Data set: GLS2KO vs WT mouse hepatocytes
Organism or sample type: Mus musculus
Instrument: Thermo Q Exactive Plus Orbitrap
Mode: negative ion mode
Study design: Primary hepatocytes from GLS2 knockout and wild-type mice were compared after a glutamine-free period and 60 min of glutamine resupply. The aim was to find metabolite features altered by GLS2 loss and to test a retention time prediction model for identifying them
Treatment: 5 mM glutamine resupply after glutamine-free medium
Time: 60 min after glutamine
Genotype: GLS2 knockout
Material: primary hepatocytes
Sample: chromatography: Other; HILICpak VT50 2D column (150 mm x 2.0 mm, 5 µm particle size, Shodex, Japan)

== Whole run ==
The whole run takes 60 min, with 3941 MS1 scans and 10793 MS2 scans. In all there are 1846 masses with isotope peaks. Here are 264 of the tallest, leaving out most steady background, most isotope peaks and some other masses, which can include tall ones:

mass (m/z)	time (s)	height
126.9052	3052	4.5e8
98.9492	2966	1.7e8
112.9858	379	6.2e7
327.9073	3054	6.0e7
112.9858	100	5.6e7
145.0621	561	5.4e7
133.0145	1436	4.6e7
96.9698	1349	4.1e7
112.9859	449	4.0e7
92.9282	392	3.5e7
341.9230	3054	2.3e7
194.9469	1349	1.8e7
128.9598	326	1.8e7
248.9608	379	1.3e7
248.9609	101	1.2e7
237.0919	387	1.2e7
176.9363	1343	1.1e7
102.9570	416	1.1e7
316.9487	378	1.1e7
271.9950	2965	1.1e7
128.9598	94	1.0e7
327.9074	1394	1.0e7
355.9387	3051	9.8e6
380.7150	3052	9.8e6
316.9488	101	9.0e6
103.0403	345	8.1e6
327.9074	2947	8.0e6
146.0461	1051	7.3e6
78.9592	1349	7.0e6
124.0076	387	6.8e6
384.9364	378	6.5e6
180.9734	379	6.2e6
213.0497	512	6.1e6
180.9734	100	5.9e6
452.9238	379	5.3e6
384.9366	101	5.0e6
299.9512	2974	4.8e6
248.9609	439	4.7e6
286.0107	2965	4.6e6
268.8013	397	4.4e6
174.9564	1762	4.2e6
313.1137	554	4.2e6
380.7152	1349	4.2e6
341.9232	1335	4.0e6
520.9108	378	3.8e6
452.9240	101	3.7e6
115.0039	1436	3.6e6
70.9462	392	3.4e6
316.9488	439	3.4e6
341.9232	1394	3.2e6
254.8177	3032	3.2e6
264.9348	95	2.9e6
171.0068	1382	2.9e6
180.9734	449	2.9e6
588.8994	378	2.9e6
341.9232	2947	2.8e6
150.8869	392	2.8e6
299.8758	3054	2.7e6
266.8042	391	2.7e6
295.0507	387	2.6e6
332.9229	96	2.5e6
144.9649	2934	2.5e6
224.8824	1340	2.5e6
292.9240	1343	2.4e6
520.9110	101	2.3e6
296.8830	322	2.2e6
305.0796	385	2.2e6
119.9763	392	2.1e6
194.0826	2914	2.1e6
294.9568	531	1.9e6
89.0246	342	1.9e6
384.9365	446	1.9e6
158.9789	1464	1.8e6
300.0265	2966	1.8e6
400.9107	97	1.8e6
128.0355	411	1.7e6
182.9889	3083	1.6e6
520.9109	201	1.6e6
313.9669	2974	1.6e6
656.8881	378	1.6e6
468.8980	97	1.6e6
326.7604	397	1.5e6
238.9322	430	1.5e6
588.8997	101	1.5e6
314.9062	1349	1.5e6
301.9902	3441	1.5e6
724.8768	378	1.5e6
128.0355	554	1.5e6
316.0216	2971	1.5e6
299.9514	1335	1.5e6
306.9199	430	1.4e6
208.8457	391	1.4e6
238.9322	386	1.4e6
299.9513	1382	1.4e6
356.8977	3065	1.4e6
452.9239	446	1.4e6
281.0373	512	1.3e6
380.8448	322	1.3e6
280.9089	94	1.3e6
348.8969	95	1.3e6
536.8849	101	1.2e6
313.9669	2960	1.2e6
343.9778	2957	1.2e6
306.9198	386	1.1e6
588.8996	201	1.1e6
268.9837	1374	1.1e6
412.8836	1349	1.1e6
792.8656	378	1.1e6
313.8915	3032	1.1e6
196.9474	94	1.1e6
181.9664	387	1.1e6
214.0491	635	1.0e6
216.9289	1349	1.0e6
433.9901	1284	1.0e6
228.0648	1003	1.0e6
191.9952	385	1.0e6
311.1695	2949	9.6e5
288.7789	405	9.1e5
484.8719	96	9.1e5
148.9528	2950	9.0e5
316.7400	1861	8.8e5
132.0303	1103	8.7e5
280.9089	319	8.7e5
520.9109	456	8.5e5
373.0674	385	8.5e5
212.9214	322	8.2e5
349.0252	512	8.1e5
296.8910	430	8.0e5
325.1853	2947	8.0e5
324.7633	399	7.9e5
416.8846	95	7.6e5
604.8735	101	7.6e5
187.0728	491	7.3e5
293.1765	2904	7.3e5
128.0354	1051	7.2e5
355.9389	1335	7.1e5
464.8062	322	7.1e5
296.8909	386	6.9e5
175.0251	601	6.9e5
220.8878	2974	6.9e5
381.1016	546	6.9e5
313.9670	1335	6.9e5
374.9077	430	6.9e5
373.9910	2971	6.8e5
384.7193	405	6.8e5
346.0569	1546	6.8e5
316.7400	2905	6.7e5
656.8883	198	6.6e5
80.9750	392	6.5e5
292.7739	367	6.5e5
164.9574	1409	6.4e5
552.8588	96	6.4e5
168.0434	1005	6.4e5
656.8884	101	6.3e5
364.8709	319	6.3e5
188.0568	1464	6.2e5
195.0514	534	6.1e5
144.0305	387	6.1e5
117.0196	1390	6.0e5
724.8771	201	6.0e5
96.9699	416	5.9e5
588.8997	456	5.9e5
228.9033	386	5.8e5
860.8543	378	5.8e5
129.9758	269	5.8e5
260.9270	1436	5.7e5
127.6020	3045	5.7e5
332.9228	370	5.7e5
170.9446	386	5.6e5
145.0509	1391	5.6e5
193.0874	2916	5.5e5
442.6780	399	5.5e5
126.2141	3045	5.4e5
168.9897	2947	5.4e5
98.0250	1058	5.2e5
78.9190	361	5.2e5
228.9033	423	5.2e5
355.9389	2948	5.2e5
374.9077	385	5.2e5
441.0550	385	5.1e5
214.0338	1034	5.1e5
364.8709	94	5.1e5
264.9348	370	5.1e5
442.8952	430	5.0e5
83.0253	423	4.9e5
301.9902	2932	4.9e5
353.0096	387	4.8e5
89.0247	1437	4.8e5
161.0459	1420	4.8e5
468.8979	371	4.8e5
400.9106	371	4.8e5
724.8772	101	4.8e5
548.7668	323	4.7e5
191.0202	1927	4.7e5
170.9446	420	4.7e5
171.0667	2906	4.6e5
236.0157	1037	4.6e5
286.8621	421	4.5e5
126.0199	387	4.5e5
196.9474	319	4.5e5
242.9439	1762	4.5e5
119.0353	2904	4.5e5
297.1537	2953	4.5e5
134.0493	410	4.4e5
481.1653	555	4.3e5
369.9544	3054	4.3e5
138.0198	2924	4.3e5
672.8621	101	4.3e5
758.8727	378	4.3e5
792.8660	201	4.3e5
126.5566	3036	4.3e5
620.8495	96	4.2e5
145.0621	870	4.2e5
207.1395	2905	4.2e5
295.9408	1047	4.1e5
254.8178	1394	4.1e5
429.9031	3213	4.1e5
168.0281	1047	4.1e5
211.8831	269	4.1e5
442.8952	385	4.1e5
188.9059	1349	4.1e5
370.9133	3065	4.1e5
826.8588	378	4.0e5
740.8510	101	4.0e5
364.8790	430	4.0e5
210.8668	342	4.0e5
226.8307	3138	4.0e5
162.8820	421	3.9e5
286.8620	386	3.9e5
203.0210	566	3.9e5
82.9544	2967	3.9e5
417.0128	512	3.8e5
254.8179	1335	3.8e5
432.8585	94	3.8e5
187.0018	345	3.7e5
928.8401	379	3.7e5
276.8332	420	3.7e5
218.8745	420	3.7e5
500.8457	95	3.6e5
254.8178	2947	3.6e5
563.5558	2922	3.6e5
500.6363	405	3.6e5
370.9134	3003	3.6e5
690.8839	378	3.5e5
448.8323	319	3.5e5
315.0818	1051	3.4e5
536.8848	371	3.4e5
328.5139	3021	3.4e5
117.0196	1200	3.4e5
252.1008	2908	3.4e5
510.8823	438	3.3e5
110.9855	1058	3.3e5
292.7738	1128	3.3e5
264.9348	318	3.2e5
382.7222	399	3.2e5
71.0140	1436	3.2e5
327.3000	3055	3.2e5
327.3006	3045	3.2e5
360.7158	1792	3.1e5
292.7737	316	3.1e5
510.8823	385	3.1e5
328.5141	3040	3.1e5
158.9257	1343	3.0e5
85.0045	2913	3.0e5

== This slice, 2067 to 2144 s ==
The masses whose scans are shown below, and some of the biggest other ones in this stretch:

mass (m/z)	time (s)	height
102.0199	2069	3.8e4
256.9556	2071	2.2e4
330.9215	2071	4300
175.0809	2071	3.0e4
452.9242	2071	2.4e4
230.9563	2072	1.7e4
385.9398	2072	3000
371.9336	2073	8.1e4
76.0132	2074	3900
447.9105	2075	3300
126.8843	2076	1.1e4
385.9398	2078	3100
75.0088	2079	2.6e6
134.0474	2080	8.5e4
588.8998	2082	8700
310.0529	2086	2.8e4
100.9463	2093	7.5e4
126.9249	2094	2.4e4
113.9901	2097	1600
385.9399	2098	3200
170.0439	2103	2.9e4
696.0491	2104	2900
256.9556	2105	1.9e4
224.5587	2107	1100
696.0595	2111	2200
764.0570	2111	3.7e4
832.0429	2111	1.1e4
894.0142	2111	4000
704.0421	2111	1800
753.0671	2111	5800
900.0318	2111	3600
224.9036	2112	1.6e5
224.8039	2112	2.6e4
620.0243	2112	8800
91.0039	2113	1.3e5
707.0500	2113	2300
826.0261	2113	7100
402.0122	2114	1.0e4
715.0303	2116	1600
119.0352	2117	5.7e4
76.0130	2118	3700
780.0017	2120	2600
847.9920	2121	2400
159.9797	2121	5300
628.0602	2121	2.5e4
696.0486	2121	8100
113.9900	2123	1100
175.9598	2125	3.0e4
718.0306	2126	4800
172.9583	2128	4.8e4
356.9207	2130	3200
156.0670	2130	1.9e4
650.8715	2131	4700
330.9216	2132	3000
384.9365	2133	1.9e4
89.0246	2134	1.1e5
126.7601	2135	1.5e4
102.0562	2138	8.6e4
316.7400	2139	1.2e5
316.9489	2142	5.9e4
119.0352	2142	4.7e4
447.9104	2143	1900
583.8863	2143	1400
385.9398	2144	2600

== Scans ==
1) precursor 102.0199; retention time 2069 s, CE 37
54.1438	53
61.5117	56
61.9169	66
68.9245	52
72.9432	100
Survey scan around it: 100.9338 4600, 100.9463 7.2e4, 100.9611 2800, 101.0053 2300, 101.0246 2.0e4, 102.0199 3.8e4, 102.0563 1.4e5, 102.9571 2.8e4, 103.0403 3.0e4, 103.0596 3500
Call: Ion formula C3H4NO3-; adduct and structure open. Much of the strong signal is not assigned to this ion. The spectrum may be mixed.

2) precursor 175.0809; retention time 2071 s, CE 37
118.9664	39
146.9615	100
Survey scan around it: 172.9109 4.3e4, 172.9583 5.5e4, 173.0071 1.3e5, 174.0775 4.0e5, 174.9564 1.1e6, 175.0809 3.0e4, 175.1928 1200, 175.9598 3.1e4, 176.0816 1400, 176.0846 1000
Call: Ion formula C7H12NO4-; adduct and structure open. The selected precursor is its M+1 isotope peak. The spectrum may be mixed.

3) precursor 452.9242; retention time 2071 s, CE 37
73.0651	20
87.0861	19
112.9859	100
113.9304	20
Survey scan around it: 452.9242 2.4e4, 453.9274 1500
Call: Reads as inorganic or metal-containing ion. (p = 0.65)

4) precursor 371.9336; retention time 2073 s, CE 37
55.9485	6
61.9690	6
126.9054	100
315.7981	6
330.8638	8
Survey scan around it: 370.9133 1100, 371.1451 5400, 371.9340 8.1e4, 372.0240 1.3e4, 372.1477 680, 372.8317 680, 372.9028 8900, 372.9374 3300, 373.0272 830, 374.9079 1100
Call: Reads as inorganic or metal-containing ion. (p = 0.65)

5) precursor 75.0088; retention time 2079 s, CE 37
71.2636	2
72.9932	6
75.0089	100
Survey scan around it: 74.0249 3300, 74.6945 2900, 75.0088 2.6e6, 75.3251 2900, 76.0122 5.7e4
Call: Ion formula C2H3O3-; adduct and structure open. Possibly formed in the source.

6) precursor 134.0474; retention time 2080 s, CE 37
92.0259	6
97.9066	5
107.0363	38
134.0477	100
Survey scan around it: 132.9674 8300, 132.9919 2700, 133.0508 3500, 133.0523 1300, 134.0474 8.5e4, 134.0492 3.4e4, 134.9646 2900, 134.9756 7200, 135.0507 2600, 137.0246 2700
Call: Tentatively Adenine, Nc1nc[nH]c2ncnc1-2 (C5H5N5, [M-H]-). (p = 0.51).
Annotated peaks:
  134.0477 precursor
  107.0363 C4H3N4- loss of HCN
  92.0259 C4H2N3- loss of CH2N2
Ranked candidates for C5H5N5 [M-H]-:
  Adenine, Nc1nc[nH]c2ncnc1-2, p=0.51
  1H-Pyrazolo[3,4-d]pyrimidin-4-amine, Nc1ncnc2[nH]ncc12, p=0.14
  not listed, p=0.35

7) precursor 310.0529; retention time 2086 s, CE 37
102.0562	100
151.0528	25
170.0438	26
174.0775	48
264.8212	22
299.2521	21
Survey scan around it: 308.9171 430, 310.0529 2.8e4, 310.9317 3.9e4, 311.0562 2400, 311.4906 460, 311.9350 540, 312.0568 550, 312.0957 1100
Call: Formula candidates: C8H12N3O10-, score 0.09.

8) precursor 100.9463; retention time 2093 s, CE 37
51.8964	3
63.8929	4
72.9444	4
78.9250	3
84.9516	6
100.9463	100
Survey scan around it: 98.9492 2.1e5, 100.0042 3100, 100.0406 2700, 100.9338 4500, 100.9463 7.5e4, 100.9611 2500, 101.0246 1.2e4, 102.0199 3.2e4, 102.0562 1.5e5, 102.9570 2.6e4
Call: Reads as inorganic or metal-containing ion. (p = 0.65)

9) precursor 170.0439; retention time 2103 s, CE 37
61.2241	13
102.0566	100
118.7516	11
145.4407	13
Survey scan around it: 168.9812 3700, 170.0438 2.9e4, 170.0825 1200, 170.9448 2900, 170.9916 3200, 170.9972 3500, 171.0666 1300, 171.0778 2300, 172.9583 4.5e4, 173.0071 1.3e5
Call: Best ion formula, uncertain: C5H9NNaO4-. This ion alone may not settle the call. (p = 0.74).
Annotated peaks:
  102.0566 C4H8NO2- loss of CHNaO2

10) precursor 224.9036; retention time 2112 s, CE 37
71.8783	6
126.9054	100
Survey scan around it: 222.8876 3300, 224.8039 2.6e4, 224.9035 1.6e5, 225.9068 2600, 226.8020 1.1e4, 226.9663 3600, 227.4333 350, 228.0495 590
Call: Reads as inorganic or metal-containing ion. (p = 0.65)

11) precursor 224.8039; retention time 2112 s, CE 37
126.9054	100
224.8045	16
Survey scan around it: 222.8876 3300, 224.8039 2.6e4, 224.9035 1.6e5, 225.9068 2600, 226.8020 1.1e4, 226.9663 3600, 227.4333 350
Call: Reads as inorganic or metal-containing ion. (p = 0.65) The spectrum may be mixed.

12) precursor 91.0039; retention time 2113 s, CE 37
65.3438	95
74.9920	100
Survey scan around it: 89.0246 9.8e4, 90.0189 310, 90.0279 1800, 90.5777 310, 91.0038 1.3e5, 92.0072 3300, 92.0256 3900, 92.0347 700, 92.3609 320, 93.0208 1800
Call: Best ion formula, uncertain: C2H3O4-. This ion alone may not settle the call. Much of the strong signal is not assigned to this ion.

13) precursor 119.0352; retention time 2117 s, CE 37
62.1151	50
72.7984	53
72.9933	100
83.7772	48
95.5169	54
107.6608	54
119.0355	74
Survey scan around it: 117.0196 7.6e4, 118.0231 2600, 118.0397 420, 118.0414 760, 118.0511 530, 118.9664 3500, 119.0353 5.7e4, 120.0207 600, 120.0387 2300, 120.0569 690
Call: Ion formula C4H7O4-; adduct and structure open. This scan alone may not settle the call. Much of the strong signal is not assigned to this ion.

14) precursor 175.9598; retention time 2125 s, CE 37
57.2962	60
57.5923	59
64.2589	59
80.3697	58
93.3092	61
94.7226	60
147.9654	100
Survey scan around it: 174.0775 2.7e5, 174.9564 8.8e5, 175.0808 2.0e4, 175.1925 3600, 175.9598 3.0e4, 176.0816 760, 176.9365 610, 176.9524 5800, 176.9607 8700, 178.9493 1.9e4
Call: Reads as inorganic or metal-containing ion. This scan alone may not settle the call. (p = 0.78)

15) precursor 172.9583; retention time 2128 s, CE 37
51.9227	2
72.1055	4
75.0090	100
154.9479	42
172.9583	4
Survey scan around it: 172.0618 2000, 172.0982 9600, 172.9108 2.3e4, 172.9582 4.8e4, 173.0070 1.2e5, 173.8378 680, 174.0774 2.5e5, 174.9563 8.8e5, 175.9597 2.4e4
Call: Neutral losses: H2O to 154.9479. The spectrum may be mixed.

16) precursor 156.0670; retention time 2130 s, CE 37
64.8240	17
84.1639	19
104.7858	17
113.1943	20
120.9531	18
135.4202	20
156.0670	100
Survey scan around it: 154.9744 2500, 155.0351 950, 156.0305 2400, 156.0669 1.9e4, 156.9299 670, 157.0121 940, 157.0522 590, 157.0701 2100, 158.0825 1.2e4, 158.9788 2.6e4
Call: Ion formula C7H10NO3-; adduct and structure open. This ion alone may not settle the call. Much of the strong signal is not assigned to this ion.

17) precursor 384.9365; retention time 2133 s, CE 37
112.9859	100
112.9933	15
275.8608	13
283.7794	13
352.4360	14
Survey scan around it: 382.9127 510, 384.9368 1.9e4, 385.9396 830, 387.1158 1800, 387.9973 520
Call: Reads as inorganic or metal-containing ion. (p = 0.65)

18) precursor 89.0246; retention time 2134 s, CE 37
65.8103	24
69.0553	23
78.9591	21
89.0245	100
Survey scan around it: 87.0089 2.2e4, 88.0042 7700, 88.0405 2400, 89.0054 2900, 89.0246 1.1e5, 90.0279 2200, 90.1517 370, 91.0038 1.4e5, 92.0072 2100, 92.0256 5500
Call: Ion formula C3H5O3-; adduct and structure open. This scan alone may not settle the call.

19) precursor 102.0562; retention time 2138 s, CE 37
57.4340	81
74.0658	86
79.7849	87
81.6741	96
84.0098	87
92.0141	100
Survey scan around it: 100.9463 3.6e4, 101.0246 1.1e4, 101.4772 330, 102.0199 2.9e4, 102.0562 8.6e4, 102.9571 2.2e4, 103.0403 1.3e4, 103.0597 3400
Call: Ion formula C4H8NO2-; adduct and structure open. Much of the strong signal is not assigned to this ion.

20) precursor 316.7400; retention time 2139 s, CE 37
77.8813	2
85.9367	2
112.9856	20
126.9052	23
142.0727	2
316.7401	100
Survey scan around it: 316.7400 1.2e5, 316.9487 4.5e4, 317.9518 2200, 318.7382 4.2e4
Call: Reads as inorganic or metal-containing ion. (p = 0.65)

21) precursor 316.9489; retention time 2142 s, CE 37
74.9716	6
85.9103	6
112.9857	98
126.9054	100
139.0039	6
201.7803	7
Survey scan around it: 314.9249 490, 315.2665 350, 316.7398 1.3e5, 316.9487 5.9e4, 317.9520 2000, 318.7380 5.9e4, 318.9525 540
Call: Reads as inorganic or metal-containing ion. (p = 0.65) The spectrum may be mixed.

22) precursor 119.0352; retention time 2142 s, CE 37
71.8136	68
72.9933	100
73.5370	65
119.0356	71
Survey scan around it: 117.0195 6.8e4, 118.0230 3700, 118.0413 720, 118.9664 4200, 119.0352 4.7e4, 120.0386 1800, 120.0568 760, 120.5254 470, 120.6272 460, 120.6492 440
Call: Ion formula C4H7O4-; adduct and structure open. This scan alone may not settle the call.

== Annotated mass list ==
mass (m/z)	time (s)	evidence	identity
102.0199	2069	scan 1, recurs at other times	probably C3H4NO3- (the spectrum may be mixed) (perhaps background, or a peak's tail)
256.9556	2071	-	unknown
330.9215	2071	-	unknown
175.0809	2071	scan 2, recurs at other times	perhaps an isotope peak of C7H12NO4- (perhaps background, or a peak's tail)
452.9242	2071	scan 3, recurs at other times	probably an inorganic or metal-containing ion (perhaps background, or a peak's tail)
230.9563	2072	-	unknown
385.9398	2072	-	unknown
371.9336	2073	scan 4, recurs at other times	probably an inorganic or metal-containing ion (perhaps background, or a peak's tail)
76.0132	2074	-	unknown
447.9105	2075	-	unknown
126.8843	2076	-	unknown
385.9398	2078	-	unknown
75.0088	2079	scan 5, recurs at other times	probably C2H3O3- (perhaps background, or a peak's tail)
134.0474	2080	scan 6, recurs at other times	tentatively Adenine, C5H5N5 [M-H]- (perhaps background, or a peak's tail)
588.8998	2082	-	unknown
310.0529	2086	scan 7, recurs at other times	unknown (perhaps background, or a peak's tail)
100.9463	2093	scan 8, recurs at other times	probably an inorganic or metal-containing ion (perhaps background, or a peak's tail)
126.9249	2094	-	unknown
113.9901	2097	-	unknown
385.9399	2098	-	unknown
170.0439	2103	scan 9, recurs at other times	tentatively C5H9NNaO4- (perhaps background, or a peak's tail)
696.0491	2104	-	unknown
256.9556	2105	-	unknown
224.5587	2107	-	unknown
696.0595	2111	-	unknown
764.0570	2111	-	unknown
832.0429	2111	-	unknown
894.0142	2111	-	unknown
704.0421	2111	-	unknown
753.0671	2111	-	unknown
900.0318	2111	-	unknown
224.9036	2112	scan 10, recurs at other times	probably an inorganic or metal-containing ion (perhaps background, or a peak's tail)
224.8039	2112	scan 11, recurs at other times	probably an inorganic or metal-containing ion (perhaps background, or a peak's tail)
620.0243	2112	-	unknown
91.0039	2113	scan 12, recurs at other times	tentatively C2H3O4- (the spectrum may be mixed) (perhaps background, or a peak's tail)
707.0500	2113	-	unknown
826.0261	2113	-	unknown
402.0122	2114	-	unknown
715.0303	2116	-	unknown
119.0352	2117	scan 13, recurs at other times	probably C4H7O4- (the spectrum may be mixed) (perhaps background, or a peak's tail)
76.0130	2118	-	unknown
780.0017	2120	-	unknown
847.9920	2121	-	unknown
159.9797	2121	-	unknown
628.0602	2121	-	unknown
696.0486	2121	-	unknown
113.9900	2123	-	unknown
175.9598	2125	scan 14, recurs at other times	probably an inorganic or metal-containing ion (perhaps background, or a peak's tail)
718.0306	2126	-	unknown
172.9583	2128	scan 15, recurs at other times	unknown (perhaps background, or a peak's tail)
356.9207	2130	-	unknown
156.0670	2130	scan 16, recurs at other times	probably C7H10NO3- (the spectrum may be mixed) (perhaps background, or a peak's tail)
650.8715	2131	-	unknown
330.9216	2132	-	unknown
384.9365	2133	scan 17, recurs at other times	probably an inorganic or metal-containing ion (perhaps background, or a peak's tail)
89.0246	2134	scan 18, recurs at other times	probably C3H5O3- (perhaps background, or a peak's tail)
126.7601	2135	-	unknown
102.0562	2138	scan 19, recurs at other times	probably C4H8NO2- (the spectrum may be mixed) (perhaps background, or a peak's tail)
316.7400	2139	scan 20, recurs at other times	probably an inorganic or metal-containing ion (perhaps background, or a peak's tail)
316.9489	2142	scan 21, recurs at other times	probably an inorganic or metal-containing ion (perhaps background, or a peak's tail)
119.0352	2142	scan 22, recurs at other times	probably C4H7O4- (perhaps background, or a peak's tail)
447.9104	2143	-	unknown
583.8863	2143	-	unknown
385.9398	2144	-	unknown